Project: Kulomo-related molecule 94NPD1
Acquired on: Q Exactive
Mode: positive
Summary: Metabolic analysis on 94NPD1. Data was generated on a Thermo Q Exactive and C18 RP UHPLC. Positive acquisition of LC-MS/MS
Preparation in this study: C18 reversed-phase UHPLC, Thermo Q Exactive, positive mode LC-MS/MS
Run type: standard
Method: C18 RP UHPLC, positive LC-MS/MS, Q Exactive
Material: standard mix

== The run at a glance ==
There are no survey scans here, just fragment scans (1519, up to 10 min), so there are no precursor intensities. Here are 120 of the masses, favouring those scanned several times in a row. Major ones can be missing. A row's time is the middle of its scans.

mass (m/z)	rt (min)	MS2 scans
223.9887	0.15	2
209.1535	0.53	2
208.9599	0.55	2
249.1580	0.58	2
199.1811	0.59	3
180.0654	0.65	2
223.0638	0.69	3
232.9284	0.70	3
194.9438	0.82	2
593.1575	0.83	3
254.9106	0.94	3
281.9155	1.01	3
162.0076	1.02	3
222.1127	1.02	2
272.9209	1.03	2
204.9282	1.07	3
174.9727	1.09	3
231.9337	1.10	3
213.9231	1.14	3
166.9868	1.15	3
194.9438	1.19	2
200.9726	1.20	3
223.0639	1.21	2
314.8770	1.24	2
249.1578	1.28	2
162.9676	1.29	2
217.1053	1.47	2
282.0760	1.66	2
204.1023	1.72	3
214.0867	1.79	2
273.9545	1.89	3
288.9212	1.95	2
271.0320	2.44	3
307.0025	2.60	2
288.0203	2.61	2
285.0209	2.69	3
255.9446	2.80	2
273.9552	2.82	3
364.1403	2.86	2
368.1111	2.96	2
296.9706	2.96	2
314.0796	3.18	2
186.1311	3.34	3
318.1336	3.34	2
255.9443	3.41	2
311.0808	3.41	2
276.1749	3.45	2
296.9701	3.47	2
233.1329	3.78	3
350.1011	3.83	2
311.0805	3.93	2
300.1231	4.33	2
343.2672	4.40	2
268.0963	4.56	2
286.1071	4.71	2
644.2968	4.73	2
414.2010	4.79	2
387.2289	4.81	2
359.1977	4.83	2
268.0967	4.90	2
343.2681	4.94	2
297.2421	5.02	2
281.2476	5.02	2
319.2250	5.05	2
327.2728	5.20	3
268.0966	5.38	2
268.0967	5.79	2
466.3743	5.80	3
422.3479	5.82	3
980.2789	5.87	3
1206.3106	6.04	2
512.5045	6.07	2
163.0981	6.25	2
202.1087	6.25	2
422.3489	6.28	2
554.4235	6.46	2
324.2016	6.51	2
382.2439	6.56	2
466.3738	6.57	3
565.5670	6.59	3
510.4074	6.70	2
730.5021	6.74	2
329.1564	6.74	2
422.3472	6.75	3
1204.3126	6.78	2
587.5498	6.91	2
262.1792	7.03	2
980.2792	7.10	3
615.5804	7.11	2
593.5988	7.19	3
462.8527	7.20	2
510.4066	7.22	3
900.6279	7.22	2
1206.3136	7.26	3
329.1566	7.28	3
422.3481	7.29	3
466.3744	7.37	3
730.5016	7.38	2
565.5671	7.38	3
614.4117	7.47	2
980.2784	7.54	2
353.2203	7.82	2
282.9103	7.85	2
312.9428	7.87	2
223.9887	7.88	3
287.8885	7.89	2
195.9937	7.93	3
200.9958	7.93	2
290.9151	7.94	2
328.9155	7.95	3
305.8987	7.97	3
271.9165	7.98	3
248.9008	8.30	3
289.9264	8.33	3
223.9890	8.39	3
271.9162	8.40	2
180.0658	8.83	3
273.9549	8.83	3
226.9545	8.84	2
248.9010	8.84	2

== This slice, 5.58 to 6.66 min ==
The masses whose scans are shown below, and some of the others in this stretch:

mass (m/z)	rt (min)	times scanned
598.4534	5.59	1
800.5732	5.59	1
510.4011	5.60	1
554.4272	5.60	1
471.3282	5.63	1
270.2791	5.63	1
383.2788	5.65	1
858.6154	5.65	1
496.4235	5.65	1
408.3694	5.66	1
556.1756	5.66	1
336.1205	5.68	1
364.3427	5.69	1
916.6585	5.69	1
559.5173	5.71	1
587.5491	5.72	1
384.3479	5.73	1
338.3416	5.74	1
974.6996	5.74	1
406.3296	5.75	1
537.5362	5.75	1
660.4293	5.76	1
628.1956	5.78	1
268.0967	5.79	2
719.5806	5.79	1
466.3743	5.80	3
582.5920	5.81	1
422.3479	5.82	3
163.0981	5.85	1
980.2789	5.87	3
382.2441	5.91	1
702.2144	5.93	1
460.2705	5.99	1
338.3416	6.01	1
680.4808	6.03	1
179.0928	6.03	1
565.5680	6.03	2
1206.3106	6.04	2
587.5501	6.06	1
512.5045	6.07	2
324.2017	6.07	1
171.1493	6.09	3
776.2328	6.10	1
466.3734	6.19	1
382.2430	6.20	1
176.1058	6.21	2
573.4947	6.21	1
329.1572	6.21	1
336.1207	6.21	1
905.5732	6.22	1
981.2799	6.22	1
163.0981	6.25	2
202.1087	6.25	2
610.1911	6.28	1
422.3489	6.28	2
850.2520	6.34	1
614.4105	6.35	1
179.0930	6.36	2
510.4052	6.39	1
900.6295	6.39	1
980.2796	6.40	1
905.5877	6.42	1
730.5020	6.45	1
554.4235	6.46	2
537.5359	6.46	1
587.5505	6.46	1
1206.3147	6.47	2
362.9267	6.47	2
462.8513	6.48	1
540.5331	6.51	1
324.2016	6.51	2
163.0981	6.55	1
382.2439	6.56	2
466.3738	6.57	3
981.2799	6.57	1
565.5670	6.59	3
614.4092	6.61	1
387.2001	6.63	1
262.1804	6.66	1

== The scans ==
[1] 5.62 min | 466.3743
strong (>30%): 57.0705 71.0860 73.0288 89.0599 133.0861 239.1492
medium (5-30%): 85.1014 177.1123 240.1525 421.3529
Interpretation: C24H52NO7+; most likely C24H48O7 as [M+NH4]+. No structure assigned. Class: Carboxylic acids and derivatives.
Fragment ions: 57.0705 C4H9+; 71.0860 C5H11+; 73.0288 C3H5O2+; 85.1014 C6H13+; 239.1492 C10H23O6+; 421.3529 C23H49O6+ loss of CH3NO
Chance of each structure for C24H48O7 [M+NH4]+: CCCCCCCCCCCCCC(=O)OCCOCCOCCOCCOCCO: 7%; CCCCCCCCCCCCCOCCOCCOCCOCCOCCOC=O (in silico): 7%; CCCCCCCCCCCCOCCOCCOCCOCCOCCOC(C)=O: 4%; other: 82%

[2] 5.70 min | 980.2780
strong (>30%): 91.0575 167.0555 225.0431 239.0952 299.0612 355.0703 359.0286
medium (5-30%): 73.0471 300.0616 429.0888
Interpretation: Likely siloxane background ion.

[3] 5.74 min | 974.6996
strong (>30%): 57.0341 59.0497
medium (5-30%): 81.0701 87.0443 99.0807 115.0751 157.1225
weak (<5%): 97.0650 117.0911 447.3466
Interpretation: By mass alone: 87.0443 C4H7O2+, 81.0701 C6H9+, 59.0497 C3H7O+, 57.0341 C3H5O+. Formula: undetermined. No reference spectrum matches.

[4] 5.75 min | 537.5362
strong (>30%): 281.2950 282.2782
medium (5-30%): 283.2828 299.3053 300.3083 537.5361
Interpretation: [M+H]+ of C34H68N2O2; a weak lead is N-[2-(hexadecanoylamino)ethyl]hexadecanamide, CCCCCCCCCCCCCCCC(=O)NCCNC(=O)CCCCCCCCCCCCCCC or something close to it. Class: Fatty Acyls.
Fragment ions: 281.2950 C18H37N2+; 282.2782 C18H36NO+; 299.3053 C18H39N2O+; 537.5361 C34H69N2O2+ precursor

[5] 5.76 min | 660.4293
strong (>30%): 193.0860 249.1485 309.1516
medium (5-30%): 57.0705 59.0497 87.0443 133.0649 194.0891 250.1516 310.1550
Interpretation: Tentatively Antioxidant 1035, CC(C)(C)c1cc(CCC(=O)OCCSCCOC(=O)CCc2cc(C(C)(C)C)c(O)c(C(C)(C)C)c2)cc(C(C)(C)C)c1O (C38H58O6S, [M+NH4]+). Class: Benzene and substituted derivatives.
Fragment ions: 57.0705 C4H9+; 59.0497 C3H7O+; 87.0443 C4H7O2+; 133.0649 C9H9O+; 193.0860 C11H13O3+; 249.1485 C15H21O3+; 309.1516 C17H25O3S+
Chance of each structure for C38H58O6S [M+NH4]+: Antioxidant 1035, CC(C)(C)c1cc(CCC(=O)OCCSCCOC(=O)CCc2cc(C(C)(C)C)c(O)c(C(C)(C)C)c2)cc(C(C)(C)C)c1O: 54%; CC(OC(=O)CCc1cc(C(C)(C)C)c(O)c(C(C)(C)C)c1)SC(C)OC(=O)CCc1cc(C(C)(C)C)c(O)c(C(C)(C)C)c1: 16%; CC(C)(C)c1cc(CCC(=O)OCCSCCOC(=O)CCc2cc(C(C)(C)C)cc(C(C)(C)C)c2O)c(O)c(C(C)(C)C)c1: 4%; other: 26%

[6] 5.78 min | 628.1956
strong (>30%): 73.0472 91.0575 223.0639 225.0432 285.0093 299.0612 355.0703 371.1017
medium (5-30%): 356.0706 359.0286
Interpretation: Likely siloxane background ion.

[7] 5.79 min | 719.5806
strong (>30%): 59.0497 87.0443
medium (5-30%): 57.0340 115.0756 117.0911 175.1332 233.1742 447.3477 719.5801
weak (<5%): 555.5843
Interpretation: Formula candidates: C44H79O7+ 0.66. Top candidate: [M+H]+ of C44H78O7. Assuming C44H79O7+: fragment formulas: 447.3477 C28H47O4+, 233.1742 C12H25O4+, 175.1332 C9H19O3+, 117.0911 C6H13O2+, 115.0756 C6H11O2+, 87.0443 C4H7O2+, 59.0497 C3H7O+, 57.0340 C3H5O+. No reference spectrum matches.

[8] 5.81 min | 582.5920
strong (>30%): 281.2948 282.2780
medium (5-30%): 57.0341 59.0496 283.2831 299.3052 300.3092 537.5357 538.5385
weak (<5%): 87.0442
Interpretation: Likely N-[2-(hexadecanoylamino)ethyl]octadecanamide, CCCCCCCCCCCCCCCCCC(=O)NCCNC(=O)CCCCCCCCCCCCCCC or a close isomer (C36H72N2O2, [M+NH4]+).
Fragment ions: 57.0341 C3H5O+; 59.0496 C3H7O+; 87.0442 C4H7O2+; 281.2948 C18H37N2+; 282.2780 C18H36NO+; 299.3052 C18H39N2O+; 537.5357 C34H69N2O2+ loss of C2H7N

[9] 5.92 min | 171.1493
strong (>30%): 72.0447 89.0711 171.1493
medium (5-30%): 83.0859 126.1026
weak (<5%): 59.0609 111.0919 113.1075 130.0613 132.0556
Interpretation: C9H19N2O+; most likely C9H18N2O as [M+H]+. No structure assigned.
Fragment ions: 59.0609 C2H7N2+; 72.0447 C3H6NO+ loss of C6H13N; 83.0859 C6H11+ loss of C3H8N2O; 89.0711 C3H9N2O+ loss of C6H10; 111.0919 C6H11N2+ loss of C3H8O; 113.1075 C6H13N2+ loss of C3H6O; 171.1493 C9H19N2O+ precursor
Chance of each structure for C9H18N2O [M+H]+: 3-Cyclohexyl-1,1-dimethylurea, CN(C)C(=O)NC1CCCCC1: 27%; other: 73%

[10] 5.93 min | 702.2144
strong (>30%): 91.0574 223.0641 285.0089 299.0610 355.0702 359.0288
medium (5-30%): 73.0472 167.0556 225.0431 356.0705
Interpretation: Likely siloxane background ion.

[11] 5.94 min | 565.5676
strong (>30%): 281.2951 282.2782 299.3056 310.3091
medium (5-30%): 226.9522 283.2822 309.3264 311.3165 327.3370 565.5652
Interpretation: Likely N-[2-(hexadecanoylamino)ethyl]octadecanamide, CCCCCCCCCCCCCCCCCC(=O)NCCNC(=O)CCCCCCCCCCCCCCC or a close isomer (C36H72N2O2, [M+H]+). Class: Fatty Acyls.
Fragment ions: 281.2951 C18H37N2+; 282.2782 C18H36NO+; 299.3056 C18H39N2O+; 309.3264 C20H41N2+; 310.3091 C20H40NO+; 327.3370 C20H43N2O+; 565.5652 C36H73N2O2+ precursor

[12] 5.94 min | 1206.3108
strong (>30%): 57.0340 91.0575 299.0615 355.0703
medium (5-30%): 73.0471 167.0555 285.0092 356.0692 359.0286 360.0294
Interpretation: Likely siloxane background ion.

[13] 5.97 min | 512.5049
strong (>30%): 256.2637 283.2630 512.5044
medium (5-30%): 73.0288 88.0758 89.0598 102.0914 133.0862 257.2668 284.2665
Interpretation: The ion is C32H66NO3+. A better scan would help confirm this.
Fragment ions: 73.0288 C3H5O2+; 88.0758 C4H10NO+; 102.0914 C5H12NO+; 256.2637 C16H34NO+; 283.2630 C18H35O2+; 512.5044 C32H66NO3+ precursor

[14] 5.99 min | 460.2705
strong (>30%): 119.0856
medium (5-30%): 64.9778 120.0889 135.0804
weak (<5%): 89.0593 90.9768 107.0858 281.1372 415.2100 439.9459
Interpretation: By mass alone: 119.0856 C9H11+. Formula: undetermined. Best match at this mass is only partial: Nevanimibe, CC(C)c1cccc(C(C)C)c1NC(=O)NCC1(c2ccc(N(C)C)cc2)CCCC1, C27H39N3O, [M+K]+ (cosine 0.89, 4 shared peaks).

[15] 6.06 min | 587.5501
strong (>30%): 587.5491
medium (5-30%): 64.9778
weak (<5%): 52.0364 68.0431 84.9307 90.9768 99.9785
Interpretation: Elutes with scan 11, and together they fit one molecule, C36H72N2O2, as [M+H]+ there and [M+Na]+ here. Going by this scan only: Likely inorganic or metal-containing ion.

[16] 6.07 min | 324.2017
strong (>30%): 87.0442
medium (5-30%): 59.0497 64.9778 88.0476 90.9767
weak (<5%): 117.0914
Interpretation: C14H30NO7+; most likely C14H26O7 as [M+NH4]+. No structure assigned.
Fragment ions: 59.0497 C3H7O+; 87.0442 C4H7O2+

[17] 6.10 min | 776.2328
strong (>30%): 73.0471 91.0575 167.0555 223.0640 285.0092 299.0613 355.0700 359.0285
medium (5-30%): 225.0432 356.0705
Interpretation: Likely siloxane background ion.

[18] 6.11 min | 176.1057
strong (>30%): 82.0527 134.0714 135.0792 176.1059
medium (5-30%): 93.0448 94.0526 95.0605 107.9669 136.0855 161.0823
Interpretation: Best ion formula, uncertain: C9H15NNaO+. Another ion of the same compound would help confirm this.

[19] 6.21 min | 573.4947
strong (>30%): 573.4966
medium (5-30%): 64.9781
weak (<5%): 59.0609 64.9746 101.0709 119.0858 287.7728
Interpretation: By mass alone: 119.0858 C9H11+, 101.0709 C4H9N2O+, 59.0609 C2H7N2+. Formula: undetermined. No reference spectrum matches.

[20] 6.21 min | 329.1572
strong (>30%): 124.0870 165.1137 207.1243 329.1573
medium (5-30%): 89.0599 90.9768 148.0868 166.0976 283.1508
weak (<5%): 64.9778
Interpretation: Best ion formula, uncertain: C14H26NaO7+. Another ion of the same compound would help confirm this.
Fragment ions: 89.0599 C4H9O2+; 207.1243 C9H19O5+; 283.1508 C13H24NaO5+ loss of CH2O2; 329.1573 C14H26NaO7+ precursor

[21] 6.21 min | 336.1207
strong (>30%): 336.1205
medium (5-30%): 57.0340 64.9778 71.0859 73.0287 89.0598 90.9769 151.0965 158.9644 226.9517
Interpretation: The ion is C18H19NNaO4+. Another ion of the same compound would help confirm this.

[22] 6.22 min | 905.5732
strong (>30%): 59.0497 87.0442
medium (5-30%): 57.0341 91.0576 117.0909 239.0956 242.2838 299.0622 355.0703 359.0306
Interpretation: By mass alone: 87.0442 C4H7O2+, 59.0497 C3H7O+, 57.0341 C3H5O+. Formula: undetermined. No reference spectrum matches.

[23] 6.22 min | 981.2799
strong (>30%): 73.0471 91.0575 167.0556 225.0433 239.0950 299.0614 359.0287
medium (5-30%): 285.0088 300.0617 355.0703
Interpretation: Likely siloxane background ion.

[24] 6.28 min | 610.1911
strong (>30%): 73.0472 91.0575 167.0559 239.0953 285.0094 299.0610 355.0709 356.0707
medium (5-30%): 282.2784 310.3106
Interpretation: Likely siloxane background ion.

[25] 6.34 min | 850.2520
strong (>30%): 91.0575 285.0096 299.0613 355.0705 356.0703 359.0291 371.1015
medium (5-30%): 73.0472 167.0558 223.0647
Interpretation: Likely siloxane background ion.

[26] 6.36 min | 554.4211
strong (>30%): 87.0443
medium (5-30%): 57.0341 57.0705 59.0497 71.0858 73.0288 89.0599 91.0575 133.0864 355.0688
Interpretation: By mass alone: 133.0864 C6H13O3+, 89.0599 C4H9O2+, 87.0443 C4H7O2+, 73.0288 C3H5O2+, 71.0858 C5H11+, 59.0497 C3H7O+, 57.0705 C4H9+, 57.0341 C3H5O+. Formula: undetermined. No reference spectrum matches.

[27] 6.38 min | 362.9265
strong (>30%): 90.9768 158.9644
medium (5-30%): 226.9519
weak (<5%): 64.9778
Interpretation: Likely salt cluster ion.

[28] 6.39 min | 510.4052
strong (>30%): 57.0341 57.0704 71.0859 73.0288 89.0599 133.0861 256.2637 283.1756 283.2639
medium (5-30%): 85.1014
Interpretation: By mass alone: 89.0599 C4H9O2+, 85.1014 C6H13+, 73.0288 C3H5O2+, 71.0859 C5H11+, 57.0704 C4H9+, 57.0341 C3H5O+. Formula: undetermined. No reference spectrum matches.

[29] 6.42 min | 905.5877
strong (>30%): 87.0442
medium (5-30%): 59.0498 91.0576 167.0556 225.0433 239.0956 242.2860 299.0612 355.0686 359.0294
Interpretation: By mass alone: 87.0442 C4H7O2+, 59.0498 C3H7O+. Formula: undetermined. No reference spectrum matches.

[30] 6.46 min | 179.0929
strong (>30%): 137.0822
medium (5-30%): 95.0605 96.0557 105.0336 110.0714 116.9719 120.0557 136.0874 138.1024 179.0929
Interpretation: C8H11N4O+; most likely C8H10N4O as [M+H]+. No structure assigned.
Fragment ions: 95.0605 C5H7N2+ loss of C3H4N2O; 96.0557 C4H6N3+ loss of C4H5NO; 110.0714 C5H8N3+ loss of C3H3NO; 120.0557 C6H6N3+ loss of C2H5NO; 136.0874 C7H10N3+ loss of HNCO; 137.0822 C6H9N4+ loss of C2H2O; 179.0929 C8H11N4O+ precursor

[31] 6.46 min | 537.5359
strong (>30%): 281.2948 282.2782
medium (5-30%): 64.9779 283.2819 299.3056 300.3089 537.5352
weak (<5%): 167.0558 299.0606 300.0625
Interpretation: [M+H]+ of C34H68N2O2; a weak lead is N-[2-(hexadecanoylamino)ethyl]hexadecanamide, CCCCCCCCCCCCCCCC(=O)NCCNC(=O)CCCCCCCCCCCCCCC or something close to it. Class: Fatty Acyls.
Fragment ions: 281.2948 C18H37N2+; 282.2782 C18H36NO+; 299.3056 C18H39N2O+; 537.5352 C34H69N2O2+ precursor

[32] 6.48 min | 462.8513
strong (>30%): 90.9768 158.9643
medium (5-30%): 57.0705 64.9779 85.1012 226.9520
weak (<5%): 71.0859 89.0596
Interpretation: Probably not a sample metabolite as such: salt cluster ion, C4H8O10Cl2Na6K+.

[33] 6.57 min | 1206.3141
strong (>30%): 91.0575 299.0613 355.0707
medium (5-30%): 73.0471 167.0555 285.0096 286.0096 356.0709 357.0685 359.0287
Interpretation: Likely siloxane background ion.

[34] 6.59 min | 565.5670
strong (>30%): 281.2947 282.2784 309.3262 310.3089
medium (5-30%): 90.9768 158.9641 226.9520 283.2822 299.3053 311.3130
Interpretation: Likely N-[2-(hexadecanoylamino)ethyl]octadecanamide, CCCCCCCCCCCCCCCCCC(=O)NCCNC(=O)CCCCCCCCCCCCCCC or a close isomer (C36H72N2O2, [M+H]+).
Fragment ions: 281.2947 C18H37N2+; 282.2784 C18H36NO+; 299.3053 C18H39N2O+; 309.3262 C20H41N2+; 310.3089 C20H40NO+

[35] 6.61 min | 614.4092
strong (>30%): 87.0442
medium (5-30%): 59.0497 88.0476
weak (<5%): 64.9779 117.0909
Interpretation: Best ion formula, uncertain: C29H60NO12+.
Fragment ions: 59.0497 C3H7O+; 87.0442 C4H7O2+; 117.0909 C6H13O2+

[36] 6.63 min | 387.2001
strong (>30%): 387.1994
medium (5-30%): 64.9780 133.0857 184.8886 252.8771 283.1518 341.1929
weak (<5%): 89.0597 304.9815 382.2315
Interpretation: The ion is C17H32NaO8+. Another ion of the same compound would help confirm this.

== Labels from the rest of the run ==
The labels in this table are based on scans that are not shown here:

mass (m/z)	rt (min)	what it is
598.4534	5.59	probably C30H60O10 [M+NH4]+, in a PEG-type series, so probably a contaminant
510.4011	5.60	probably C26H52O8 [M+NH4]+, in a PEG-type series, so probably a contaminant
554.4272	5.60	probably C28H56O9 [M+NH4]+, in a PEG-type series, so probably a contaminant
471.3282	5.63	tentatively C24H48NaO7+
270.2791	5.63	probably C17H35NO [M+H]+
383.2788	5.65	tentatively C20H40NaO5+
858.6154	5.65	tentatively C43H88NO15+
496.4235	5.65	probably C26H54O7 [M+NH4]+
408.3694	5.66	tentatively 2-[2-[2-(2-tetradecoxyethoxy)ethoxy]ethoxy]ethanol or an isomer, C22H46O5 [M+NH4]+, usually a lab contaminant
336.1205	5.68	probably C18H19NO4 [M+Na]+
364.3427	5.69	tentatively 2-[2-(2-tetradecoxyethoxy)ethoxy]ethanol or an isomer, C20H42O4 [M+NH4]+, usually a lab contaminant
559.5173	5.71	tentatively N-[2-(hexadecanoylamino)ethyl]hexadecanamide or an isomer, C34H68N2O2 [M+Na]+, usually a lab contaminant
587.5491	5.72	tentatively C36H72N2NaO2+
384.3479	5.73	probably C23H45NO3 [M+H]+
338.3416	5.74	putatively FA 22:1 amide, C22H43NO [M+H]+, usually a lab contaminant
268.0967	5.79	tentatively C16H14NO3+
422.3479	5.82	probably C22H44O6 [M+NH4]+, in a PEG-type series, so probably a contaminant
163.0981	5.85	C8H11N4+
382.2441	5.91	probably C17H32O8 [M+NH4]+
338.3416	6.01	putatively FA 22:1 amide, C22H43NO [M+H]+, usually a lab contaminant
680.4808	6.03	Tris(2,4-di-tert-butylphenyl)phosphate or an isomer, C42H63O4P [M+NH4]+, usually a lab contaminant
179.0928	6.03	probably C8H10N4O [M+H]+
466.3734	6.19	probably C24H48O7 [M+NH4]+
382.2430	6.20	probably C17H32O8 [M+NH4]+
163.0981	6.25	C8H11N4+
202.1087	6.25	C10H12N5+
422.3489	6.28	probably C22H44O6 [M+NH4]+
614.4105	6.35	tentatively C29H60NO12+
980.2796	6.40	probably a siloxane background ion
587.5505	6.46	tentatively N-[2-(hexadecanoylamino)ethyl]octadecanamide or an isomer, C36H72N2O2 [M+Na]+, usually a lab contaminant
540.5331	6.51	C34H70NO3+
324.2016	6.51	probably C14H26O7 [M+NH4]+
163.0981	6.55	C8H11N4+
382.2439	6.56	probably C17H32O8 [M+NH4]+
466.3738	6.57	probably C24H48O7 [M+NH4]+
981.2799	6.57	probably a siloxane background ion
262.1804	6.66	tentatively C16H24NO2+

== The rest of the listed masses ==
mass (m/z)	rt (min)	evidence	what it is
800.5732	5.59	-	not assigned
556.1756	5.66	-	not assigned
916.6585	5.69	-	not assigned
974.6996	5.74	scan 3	not assigned
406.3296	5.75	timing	probably [M+Na]+ of the molecule that gives 384.3479 (C23H45NO3)
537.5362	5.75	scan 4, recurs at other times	tentatively N-[2-(hexadecanoylamino)ethyl]hexadecanamide or an isomer, C34H68N2O2 [M+H]+, usually a lab contaminant (perhaps background, or a peak's tail)
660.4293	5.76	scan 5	tentatively Antioxidant 1035, C38H58O6S [M+NH4]+, usually a lab contaminant
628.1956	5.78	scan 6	probably a siloxane background ion
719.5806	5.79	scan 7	not assigned
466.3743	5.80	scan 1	probably C24H48O7 [M+NH4]+, in a PEG-type series, so probably a contaminant
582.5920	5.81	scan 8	likely N-[2-(hexadecanoylamino)ethyl]octadecanamide or an isomer, C36H72N2O2 [M+NH4]+, usually a lab contaminant
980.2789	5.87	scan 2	probably a siloxane background ion
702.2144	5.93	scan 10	probably a siloxane background ion
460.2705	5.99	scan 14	not assigned
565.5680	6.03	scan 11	likely N-[2-(hexadecanoylamino)ethyl]octadecanamide or an isomer, C36H72N2O2 [M+H]+, usually a lab contaminant
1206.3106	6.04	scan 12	probably a siloxane background ion
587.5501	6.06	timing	probably [M+Na]+ of the molecule that gives 565.5680 (likely N-[2-(hexadecanoylamino)ethyl]octadecanamide or an isomer), usually a lab contaminant
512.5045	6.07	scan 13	probably C32H66NO3+
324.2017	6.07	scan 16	probably C14H26O7 [M+NH4]+
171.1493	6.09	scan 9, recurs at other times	probably C9H18N2O [M+H]+ (perhaps background, or a peak's tail)
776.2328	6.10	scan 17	probably a siloxane background ion
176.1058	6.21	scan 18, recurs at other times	tentatively C9H15NNaO+ (perhaps background, or a peak's tail)
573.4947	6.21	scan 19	not assigned
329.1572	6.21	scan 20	tentatively C14H26NaO7+
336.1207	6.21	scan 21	probably C18H19NNaO4+
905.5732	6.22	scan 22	not assigned
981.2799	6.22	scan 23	probably a siloxane background ion
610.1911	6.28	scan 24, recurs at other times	probably a siloxane background ion (perhaps background, or a peak's tail)
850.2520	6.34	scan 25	probably a siloxane background ion
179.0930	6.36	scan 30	probably C8H10N4O [M+H]+
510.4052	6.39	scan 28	not assigned
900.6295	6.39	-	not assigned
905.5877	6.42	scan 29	not assigned
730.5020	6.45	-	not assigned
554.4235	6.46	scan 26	not assigned
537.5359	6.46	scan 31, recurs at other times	tentatively N-[2-(hexadecanoylamino)ethyl]hexadecanamide or an isomer, C34H68N2O2 [M+H]+, usually a lab contaminant (perhaps background, or a peak's tail)
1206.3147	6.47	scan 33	probably a siloxane background ion
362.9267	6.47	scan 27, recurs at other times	probably a salt cluster ion (perhaps background, or a peak's tail)
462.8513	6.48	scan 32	probably a salt cluster ion
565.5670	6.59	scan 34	likely N-[2-(hexadecanoylamino)ethyl]octadecanamide or an isomer, C36H72N2O2 [M+H]+, usually a lab contaminant
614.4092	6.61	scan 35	tentatively C29H60NO12+
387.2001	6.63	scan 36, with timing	probably [M+Na]+ of the molecule that gives 382.2439 (C17H32O8)

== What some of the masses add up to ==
- At 5.73 min, 2 masses probably come from one molecule, C23H45NO3: 384.3479 [M+H]+ and 406.3296 [M+Na]+.
- At 6.03 min, 2 masses probably come from one molecule, likely N-[2-(hexadecanoylamino)ethyl]octadecanamide or an isomer (C36H72N2O2), usually a lab contaminant: 565.5680 [M+H]+ and 587.5501 [M+Na]+.
- At 6.56 min, 2 masses probably come from one molecule, C17H32O8: 382.2439 [M+NH4]+ and 387.2001 [M+Na]+.